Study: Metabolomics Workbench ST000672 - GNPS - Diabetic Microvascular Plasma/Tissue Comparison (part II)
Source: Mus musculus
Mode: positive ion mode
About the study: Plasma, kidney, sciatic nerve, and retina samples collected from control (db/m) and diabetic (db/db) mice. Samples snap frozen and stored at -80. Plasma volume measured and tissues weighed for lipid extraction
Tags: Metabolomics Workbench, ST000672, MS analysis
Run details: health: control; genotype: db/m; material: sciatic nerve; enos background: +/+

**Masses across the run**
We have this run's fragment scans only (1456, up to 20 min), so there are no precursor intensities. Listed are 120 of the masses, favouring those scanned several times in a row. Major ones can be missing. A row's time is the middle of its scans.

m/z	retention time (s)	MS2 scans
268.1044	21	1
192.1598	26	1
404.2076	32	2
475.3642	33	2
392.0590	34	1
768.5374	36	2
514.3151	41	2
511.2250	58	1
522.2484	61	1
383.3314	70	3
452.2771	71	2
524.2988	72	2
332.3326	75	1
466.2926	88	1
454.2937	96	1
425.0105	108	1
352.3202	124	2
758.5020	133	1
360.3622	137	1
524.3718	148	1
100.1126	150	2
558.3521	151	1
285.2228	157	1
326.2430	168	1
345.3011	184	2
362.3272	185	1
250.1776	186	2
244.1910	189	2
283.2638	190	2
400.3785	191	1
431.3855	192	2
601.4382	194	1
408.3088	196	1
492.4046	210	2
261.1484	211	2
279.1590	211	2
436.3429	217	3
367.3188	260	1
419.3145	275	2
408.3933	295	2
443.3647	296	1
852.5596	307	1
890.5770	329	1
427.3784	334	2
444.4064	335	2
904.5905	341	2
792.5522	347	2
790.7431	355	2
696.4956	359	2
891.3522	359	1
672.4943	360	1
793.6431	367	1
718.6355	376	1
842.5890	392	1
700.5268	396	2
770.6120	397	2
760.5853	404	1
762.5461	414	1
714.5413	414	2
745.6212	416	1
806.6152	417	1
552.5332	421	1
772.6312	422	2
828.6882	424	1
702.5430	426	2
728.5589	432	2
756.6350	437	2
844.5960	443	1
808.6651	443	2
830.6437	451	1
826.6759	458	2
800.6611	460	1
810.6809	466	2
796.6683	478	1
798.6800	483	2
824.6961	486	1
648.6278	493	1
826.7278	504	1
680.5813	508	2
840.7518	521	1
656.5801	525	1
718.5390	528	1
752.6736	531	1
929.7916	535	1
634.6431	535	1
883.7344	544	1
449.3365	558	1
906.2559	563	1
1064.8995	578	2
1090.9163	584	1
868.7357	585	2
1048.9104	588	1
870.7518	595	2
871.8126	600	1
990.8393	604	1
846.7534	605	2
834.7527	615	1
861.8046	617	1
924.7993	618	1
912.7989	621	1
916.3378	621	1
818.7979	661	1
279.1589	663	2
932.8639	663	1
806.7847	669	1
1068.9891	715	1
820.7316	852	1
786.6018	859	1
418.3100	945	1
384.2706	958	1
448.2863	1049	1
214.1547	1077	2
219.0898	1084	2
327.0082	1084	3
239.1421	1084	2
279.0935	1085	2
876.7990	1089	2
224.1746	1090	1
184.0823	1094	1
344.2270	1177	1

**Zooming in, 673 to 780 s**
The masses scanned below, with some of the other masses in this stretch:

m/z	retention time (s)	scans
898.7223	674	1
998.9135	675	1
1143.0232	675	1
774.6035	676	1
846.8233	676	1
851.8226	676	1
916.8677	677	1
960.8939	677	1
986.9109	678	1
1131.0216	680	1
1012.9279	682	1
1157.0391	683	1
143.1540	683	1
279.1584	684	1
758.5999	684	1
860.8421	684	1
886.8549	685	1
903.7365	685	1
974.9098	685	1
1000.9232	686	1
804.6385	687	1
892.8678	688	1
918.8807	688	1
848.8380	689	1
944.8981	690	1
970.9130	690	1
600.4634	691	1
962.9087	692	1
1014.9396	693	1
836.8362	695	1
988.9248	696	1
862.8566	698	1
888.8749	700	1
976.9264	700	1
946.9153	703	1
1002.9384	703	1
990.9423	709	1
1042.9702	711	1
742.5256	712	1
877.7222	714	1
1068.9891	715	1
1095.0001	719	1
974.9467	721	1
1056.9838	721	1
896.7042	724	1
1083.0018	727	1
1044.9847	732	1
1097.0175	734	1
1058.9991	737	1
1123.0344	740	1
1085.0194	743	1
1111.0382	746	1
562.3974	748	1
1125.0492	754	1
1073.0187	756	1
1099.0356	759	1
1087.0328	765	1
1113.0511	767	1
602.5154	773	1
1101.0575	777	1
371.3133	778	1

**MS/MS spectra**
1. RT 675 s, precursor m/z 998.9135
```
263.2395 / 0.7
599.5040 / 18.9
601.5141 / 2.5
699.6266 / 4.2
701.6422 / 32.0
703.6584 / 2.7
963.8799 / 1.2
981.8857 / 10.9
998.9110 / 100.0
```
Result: triacylglycerol; TG 61:4; C64H116O6; [M+NH4]+.
Peak formulas, by exact mass: 599.5040: C39H67O4+; 699.6266: C46H83O4+; 701.6422: C46H85O4+; 703.6584: C46H87O4+; 981.8857: C64H117O6+ (NH3 lost); 998.9110: C64H120NO6+ (precursor)

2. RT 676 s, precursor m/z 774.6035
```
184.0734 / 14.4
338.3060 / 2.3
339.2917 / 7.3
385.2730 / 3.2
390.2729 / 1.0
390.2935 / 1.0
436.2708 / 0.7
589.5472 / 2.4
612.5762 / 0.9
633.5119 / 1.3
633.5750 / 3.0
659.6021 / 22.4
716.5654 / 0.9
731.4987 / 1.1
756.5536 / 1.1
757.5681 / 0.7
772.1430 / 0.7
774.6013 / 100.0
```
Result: phosphatidylcholine; PC 35:1; C43H84NO8P; [M+H]+.
Peak formulas, by exact mass: 184.0734: C5H15NO4P+; 338.3060: C21H40NO2+; 339.2917: C21H39O3+; 716.5654: C40H79NO7P+ (C3H6O lost); 774.6013: C43H85NO8P+ (precursor)

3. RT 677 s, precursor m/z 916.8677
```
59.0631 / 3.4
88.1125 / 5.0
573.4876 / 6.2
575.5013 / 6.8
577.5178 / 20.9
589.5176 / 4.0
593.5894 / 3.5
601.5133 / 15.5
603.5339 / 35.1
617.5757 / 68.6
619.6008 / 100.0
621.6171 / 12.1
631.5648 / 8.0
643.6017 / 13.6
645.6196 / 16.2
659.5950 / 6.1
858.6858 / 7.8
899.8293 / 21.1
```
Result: Best ion formula, uncertain: C59H114NO5+. Estimated probability 0.89.
Peak formulas, by exact mass: 575.5013: C37H67O4+; 577.5178: C37H69O4+; 603.5339: C39H71O4+; 617.5757: C40H75NO3+•; 619.6008: C41H79O3+; 621.6171: C41H81O3+; 631.5648: C41H75O4+; 643.6017: C43H79O3+; 645.6196: C43H81O3+; 659.5950: C43H79O4+

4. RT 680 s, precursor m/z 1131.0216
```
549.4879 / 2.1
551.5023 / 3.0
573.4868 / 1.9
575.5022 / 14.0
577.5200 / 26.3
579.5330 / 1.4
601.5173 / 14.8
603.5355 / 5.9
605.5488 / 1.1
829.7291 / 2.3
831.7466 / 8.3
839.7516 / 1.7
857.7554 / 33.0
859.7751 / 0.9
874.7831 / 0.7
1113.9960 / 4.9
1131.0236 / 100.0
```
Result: C71H136NO8+; most likely C71H132O8 as [M+NH4]+. No structure assigned.

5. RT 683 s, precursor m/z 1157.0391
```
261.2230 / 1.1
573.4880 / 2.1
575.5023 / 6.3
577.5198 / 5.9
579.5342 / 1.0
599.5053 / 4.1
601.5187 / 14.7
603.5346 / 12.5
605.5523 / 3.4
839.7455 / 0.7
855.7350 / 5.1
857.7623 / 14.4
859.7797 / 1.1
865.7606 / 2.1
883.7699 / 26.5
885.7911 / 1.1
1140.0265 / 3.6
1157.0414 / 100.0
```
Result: Ion formula C73H138NO8+; adduct and structure open.

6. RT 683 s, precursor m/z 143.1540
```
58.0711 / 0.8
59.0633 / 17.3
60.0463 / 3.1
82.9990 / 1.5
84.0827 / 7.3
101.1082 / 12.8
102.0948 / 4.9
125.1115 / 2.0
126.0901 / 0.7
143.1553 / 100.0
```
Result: Best ion formula, uncertain: C8H19N2+. Another ion of the same compound would help confirm this.

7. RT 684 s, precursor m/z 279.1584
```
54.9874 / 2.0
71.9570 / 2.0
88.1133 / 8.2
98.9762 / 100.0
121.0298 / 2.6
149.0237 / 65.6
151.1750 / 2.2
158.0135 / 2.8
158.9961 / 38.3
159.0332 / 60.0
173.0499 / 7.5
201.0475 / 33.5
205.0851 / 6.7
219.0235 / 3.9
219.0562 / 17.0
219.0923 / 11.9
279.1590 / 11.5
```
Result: Reads as calcium adduct ion (CaC10H27N2O4+). Estimated probability 0.73.

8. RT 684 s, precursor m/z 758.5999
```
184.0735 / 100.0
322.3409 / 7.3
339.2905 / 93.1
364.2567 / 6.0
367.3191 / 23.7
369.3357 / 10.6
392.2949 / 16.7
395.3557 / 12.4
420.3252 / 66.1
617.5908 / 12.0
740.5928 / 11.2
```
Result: C43H85NO7P+; most likely C43H84NO7P as [M+H]+. No structure assigned. Estimated probability 0.95. Likely class: Glycerophospholipids.
Peak formulas, by exact mass: 184.0735: C5H15NO4P+; 339.2905: C21H39O3+; 367.3191: C23H43O3+; 369.3357: C23H45O3+; 420.3252: C22H47NO4P+; 617.5908: C41H77O3+; 740.5928: C43H83NO6P+ (H2O lost)

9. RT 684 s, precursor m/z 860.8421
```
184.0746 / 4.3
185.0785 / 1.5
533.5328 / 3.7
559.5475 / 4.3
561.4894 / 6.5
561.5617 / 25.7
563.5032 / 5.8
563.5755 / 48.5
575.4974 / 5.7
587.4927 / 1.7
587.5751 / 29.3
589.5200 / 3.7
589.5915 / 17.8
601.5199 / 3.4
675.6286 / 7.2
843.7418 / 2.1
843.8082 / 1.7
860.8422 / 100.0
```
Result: Best ion formula, uncertain: C56H110NO4+. Estimated probability 0.52.
Peak formulas, by exact mass: 533.5328: C36H69O2+; 559.5475: C38H71O2+; 561.5617: C38H73O2+; 563.5032: C36H67O4+; 563.5755: C38H75O2+; 587.5751: C40H75O2+; 589.5915: C40H77O2+; 675.6286: C44H83O4+; 860.8422: C56H110NO4+ (precursor)

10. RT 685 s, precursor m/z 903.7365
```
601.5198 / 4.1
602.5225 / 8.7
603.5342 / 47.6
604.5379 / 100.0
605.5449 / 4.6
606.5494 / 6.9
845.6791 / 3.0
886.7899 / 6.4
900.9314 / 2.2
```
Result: Best ion formula, uncertain: C57H100NaO6+.
Peak formulas, by exact mass: 605.5449: C37H74NaO4+

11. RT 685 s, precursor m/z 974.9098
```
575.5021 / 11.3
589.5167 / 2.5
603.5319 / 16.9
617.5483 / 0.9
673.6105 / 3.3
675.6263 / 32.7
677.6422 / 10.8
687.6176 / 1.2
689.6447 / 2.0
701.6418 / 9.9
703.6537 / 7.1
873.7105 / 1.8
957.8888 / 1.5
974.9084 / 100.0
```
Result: Ion formula C62H120NO6+; adduct and structure open. Estimated probability 1.00. Likely class: Glycerolipids.
Peak formulas, by exact mass: 575.5021: C37H67O4+; 589.5167: C38H69O4+; 603.5319: C39H71O4+; 673.6105: C44H81O4+; 675.6263: C44H83O4+; 677.6422: C44H85O4+; 689.6447: C45H85O4+; 701.6418: C46H85O4+; 703.6537: C45H85NO4+•; 957.8888: C62H117O6+ (NH3 lost); 974.9084: C62H120NO6+ (precursor)

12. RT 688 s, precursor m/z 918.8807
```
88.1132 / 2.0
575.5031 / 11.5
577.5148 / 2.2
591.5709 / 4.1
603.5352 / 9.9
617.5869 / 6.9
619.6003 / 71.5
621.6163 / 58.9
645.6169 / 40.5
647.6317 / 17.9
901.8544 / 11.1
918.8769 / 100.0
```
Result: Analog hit: TG 56:2 | [M+NH4]+ | delta -13.9793 | +H2 -O. Likely C59H112O5, observed as [M+NH4]+. Probably a carbonyl reduced to CH2; the site is not known. The formula is firmer than the structure.
Peak formulas, by exact mass: 591.5709: C39H75O3+; 619.6003: C41H79O3+; 621.6163: C41H81O3+; 645.6169: C43H81O3+; 918.8769: C59H116NO5+ (precursor)

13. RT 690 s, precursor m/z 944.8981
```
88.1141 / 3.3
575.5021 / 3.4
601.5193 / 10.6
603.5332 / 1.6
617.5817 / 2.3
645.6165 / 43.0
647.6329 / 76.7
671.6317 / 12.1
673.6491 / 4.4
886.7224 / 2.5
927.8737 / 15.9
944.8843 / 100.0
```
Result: Best ion formula, uncertain: C61H118NO5+.
Peak formulas, by exact mass: 575.5021: C37H67O4+; 645.6165: C43H81O3+; 647.6329: C43H83O3+; 671.6317: C45H83O3+; 673.6491: C45H85O3+; 927.8737: C61H115O5+ (NH3 lost)

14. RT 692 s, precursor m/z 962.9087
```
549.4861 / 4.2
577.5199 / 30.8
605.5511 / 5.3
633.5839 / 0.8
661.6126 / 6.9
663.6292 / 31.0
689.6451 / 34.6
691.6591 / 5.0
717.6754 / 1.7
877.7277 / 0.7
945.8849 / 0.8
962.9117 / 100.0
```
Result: Level 3: TG 58:1 | C61H116O6 | [M+NH4]+.
Peak formulas, by exact mass: 549.4861: C35H65O4+; 577.5199: C37H69O4+; 605.5511: C39H73O4+; 661.6126: C43H81O4+; 663.6292: C43H83O4+; 689.6451: C45H85O4+; 691.6591: C45H87O4+; 717.6754: C47H89O4+; 962.9117: C61H120NO6+ (precursor)

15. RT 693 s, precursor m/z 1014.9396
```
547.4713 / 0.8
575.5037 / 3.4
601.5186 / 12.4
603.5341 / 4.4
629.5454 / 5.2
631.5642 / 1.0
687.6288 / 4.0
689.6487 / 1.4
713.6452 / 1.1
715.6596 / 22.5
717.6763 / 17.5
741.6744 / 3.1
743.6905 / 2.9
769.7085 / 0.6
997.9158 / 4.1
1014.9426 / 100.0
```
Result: Lipid: TG 62:3 (C65H120O6, [M+NH4]+).
Peak formulas, by exact mass: 575.5037: C37H67O4+; 601.5186: C39H69O4+; 603.5341: C39H71O4+; 631.5642: C41H75O4+; 687.6288: C45H83O4+; 689.6487: C45H85O4+; 713.6452: C47H85O4+; 715.6596: C47H87O4+; 717.6763: C47H89O4+; 741.6744: C49H89O4+; 743.6905: C49H91O4+; 997.9158: C65H121O6+ (NH3 lost); 1014.9426: C65H124NO6+ (precursor)

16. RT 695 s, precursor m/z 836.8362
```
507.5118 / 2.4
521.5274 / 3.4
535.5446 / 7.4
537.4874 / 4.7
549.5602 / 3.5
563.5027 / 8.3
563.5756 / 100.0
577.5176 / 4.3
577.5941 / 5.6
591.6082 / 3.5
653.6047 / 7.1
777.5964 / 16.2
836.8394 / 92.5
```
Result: Best ion formula, uncertain: C54H110NO4+. Estimated probability 0.60.
Peak formulas, by exact mass: 535.5446: C36H71O2+; 563.5756: C38H75O2+; 577.5941: C39H77O2+; 836.8394: C54H110NO4+ (precursor)

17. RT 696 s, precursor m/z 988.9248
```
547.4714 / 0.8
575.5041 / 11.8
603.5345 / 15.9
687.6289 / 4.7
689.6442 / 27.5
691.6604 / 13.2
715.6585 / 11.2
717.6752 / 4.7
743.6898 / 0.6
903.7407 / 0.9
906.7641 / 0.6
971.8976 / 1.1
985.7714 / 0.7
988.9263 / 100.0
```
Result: Level 3: TG 60:2 | C63H118O6 | [M+NH4]+. Only the total of carbons and double bonds is known.
Peak formulas, by exact mass: 575.5041: C37H67O4+; 603.5345: C39H71O4+; 687.6289: C45H83O4+; 689.6442: C45H85O4+; 691.6604: C45H87O4+; 715.6585: C47H87O4+; 717.6752: C47H89O4+; 971.8976: C63H119O6+ (NH3 lost); 988.9263: C63H122NO6+ (precursor)

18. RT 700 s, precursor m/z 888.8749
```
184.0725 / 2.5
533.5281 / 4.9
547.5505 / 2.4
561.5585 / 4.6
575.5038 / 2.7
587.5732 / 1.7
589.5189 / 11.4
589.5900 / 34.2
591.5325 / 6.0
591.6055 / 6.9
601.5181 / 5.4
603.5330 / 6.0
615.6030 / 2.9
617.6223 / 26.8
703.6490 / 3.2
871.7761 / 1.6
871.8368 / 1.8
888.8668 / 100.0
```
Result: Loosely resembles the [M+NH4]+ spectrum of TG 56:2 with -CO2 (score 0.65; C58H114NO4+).

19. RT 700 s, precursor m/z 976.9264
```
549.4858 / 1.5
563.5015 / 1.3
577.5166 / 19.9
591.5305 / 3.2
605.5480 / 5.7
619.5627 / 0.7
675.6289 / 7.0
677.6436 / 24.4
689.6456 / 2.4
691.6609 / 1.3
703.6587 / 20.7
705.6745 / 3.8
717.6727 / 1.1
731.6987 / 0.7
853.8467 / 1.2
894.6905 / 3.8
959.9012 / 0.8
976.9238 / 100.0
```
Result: [M+NH4]+ of TG 59:1, C62H118O6 (rule-based lipid annotation).
Peak formulas, by exact mass: 549.4858: C35H65O4+; 563.5015: C36H67O4+; 577.5166: C37H69O4+; 605.5480: C39H73O4+; 675.6289: C44H83O4+; 677.6436: C44H85O4+; 689.6456: C45H85O4+; 691.6609: C45H87O4+; 703.6587: C46H87O4+; 705.6745: C46H89O4+; 717.6727: C47H89O4+; 976.9238: C62H122NO6+ (precursor)

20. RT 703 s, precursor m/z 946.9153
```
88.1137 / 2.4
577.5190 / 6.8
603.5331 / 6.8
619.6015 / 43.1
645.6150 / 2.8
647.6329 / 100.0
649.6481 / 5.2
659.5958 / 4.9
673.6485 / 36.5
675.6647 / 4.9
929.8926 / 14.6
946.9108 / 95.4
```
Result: C61H120NO5+; most likely C61H116O5 as [M+NH4]+. No structure assigned. Estimated probability 0.99. Likely class: Glycerolipids.
Peak formulas, by exact mass: 577.5190: C37H69O4+; 619.6015: C41H79O3+; 647.6329: C43H83O3+; 649.6481: C43H85O3+; 673.6485: C45H85O3+; 675.6647: C45H87O3+; 929.8926: C61H117O5+ (NH3 lost); 946.9108: C61H120NO5+ (precursor)

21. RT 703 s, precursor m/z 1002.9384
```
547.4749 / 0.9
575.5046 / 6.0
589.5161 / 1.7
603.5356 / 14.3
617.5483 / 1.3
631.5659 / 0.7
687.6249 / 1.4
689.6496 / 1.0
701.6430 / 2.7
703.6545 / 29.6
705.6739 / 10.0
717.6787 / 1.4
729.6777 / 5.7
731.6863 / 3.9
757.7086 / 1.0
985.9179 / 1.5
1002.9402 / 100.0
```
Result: Lipid: TG 61:2 (C64H120O6, [M+NH4]+). Only the total of carbons and double bonds is known.
Peak formulas, by exact mass: 575.5046: C37H67O4+; 589.5161: C38H69O4+; 603.5356: C39H71O4+; 617.5483: C40H73O4+; 701.6430: C46H85O4+; 705.6739: C46H89O4+; 717.6787: C47H89O4+; 729.6777: C48H89O4+; 985.9179: C64H121O6+ (NH3 lost); 1002.9402: C64H124NO6+ (precursor)

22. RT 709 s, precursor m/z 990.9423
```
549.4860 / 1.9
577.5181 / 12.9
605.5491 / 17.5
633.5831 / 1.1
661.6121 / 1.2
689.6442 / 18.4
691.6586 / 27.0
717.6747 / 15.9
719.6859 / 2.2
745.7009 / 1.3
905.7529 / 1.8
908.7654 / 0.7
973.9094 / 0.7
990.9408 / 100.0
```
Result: Lipid: TG 60:1 (C63H120O6, [M+NH4]+).
Peak formulas, by exact mass: 549.4860: C35H65O4+; 577.5181: C37H69O4+; 605.5491: C39H73O4+; 633.5831: C41H77O4+; 661.6121: C43H81O4+; 689.6442: C45H85O4+; 691.6586: C45H87O4+; 717.6747: C47H89O4+; 990.9408: C63H124NO6+ (precursor)

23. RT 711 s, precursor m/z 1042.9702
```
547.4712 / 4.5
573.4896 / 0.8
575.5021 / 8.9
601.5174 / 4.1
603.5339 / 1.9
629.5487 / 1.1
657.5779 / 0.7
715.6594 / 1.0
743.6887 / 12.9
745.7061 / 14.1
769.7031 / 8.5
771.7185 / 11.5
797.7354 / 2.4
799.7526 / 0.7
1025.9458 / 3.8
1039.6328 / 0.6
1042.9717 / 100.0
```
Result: Best ion formula, uncertain: C67H128NO6+.
Peak formulas, by exact mass: 575.5021: C37H67O4+; 601.5174: C39H69O4+; 603.5339: C39H71O4+; 629.5487: C41H73O4+; 715.6594: C47H87O4+; 743.6887: C49H91O4+; 745.7061: C49H93O4+; 769.7031: C51H93O4+; 797.7354: C53H97O4+; 799.7526: C53H99O4+; 1025.9458: C67H125O6+ (NH3 lost); 1042.9717: C67H128NO6+ (precursor)

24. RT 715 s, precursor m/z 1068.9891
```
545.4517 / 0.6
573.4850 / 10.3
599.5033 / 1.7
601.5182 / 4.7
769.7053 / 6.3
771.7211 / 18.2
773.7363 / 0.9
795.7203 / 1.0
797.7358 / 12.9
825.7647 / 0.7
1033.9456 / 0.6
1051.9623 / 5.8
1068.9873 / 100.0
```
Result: C69H130NO6+; most likely C69H126O6 as [M+NH4]+. No structure assigned. Estimated probability 0.97. Likely class: Glycerolipids.
Peak formulas, by exact mass: 599.5033: C39H67O4+; 601.5182: C39H69O4+; 769.7053: C51H93O4+; 771.7211: C51H95O4+; 773.7363: C51H97O4+; 795.7203: C53H95O4+; 797.7358: C53H97O4+; 1051.9623: C69H127O6+ (NH3 lost); 1068.9873: C69H130NO6+ (precursor)

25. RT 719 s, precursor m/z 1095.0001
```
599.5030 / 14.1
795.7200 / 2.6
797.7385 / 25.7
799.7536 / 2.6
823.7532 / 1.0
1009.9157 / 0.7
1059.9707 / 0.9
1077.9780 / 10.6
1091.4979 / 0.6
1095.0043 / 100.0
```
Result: Best ion formula, uncertain: C71H132NO6+.
Peak formulas, by exact mass: 795.7200: C53H95O4+; 797.7385: C53H97O4+; 799.7536: C53H99O4+; 823.7532: C55H99O4+; 1077.9780: C71H129O6+ (NH3 lost); 1095.0043: C71H132NO6+ (precursor)

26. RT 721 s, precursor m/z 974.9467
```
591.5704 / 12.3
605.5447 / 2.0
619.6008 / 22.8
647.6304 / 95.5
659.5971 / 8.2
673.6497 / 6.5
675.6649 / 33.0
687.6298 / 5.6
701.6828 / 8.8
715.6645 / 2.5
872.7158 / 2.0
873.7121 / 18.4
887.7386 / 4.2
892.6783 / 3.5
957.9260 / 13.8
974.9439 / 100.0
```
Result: Best ion formula, uncertain: C63H124NO5+.
Peak formulas, by exact mass: 591.5704: C39H75O3+; 619.6008: C41H79O3+; 647.6304: C43H83O3+; 673.6497: C45H85O3+; 675.6649: C45H87O3+; 701.6828: C47H89O3+; 957.9260: C63H121O5+ (NH3 lost); 974.9439: C63H124NO5+ (precursor)

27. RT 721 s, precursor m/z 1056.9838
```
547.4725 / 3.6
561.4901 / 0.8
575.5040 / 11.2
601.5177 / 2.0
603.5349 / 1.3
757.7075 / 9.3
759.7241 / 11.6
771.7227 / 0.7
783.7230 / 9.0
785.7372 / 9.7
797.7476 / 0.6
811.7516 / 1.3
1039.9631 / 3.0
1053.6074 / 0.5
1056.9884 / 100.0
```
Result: Best ion formula, uncertain: C68H130NO6+.
Peak formulas, by exact mass: 601.5177: C39H69O4+; 603.5349: C39H71O4+; 757.7075: C50H93O4+; 759.7241: C50H95O4+; 771.7227: C51H95O4+; 783.7230: C52H95O4+; 785.7372: C52H97O4+; 811.7516: C54H99O4+; 1039.9631: C68H127O6+ (NH3 lost); 1056.9884: C68H130NO6+ (precursor)

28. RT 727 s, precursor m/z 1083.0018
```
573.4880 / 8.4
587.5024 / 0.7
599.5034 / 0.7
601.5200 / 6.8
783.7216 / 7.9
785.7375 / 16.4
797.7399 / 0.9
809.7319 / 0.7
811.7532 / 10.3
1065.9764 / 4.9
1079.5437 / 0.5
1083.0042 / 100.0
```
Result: Best ion formula, uncertain: C70H132NO6+. Estimated probability 0.58.
Peak formulas, by exact mass: 599.5034: C39H67O4+; 601.5200: C39H69O4+; 783.7216: C52H95O4+; 785.7375: C52H97O4+; 797.7399: C53H97O4+; 811.7532: C54H99O4+; 1065.9764: C70H129O6+ (NH3 lost); 1083.0042: C70H132NO6+ (precursor)

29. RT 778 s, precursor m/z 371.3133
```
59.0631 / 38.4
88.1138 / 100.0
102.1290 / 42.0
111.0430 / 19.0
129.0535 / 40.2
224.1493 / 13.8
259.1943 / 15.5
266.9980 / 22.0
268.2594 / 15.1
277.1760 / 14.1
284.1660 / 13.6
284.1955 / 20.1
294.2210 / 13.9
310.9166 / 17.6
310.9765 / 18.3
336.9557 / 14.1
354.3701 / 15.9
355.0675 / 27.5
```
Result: Best ion formula, uncertain: C22H43O4+. The call may need more than this one scan.

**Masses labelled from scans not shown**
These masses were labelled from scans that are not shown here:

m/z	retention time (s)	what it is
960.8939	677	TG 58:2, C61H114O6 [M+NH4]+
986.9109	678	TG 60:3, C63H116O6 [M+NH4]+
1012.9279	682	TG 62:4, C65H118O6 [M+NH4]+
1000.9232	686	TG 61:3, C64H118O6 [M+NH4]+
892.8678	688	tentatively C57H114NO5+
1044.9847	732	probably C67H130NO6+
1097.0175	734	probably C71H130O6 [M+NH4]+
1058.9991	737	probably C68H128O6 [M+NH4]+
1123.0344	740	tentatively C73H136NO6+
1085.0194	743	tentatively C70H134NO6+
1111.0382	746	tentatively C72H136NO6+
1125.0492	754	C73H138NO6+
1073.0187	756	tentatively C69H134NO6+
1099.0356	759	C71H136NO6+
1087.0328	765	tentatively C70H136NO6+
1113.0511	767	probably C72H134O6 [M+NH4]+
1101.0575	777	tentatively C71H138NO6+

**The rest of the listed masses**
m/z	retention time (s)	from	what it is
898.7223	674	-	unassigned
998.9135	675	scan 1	TG 61:4, C64H116O6 [M+NH4]+
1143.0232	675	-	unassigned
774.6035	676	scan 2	PC 35:1, C43H84NO8P [M+H]+
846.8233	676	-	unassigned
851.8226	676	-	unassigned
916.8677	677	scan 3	tentatively C59H114NO5+
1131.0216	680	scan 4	probably C71H132O8 [M+NH4]+
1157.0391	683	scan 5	probably C73H138NO8+
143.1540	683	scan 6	tentatively C8H19N2+
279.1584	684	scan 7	probably a calcium adduct ion
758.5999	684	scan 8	probably C43H84NO7P [M+H]+
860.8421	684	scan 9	tentatively C56H110NO4+
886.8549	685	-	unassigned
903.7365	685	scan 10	tentatively C57H100NaO6+
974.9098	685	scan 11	C62H120NO6+
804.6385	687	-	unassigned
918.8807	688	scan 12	probably C59H112O5 [M+NH4]+
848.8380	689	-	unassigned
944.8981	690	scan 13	tentatively C61H118NO5+
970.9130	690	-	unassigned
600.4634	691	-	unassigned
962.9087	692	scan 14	TG 58:1, C61H116O6 [M+NH4]+
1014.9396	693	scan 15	TG 62:3, C65H120O6 [M+NH4]+
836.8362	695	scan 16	tentatively C54H110NO4+
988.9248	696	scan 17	TG 60:2, C63H118O6 [M+NH4]+
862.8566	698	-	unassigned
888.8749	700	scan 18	unassigned
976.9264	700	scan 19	TG 59:1, C62H118O6 [M+NH4]+
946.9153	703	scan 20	probably C61H116O5 [M+NH4]+
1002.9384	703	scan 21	TG 61:2, C64H120O6 [M+NH4]+
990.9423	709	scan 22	TG 60:1, C63H120O6 [M+NH4]+
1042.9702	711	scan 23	tentatively C67H128NO6+
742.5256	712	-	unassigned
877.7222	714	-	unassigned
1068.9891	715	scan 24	probably C69H126O6 [M+NH4]+
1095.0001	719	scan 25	tentatively C71H132NO6+
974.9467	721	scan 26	tentatively C63H124NO5+
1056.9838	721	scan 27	tentatively C68H130NO6+
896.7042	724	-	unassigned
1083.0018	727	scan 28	tentatively C70H132NO6+
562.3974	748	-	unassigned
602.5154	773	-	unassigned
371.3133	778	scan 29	tentatively C22H43O4+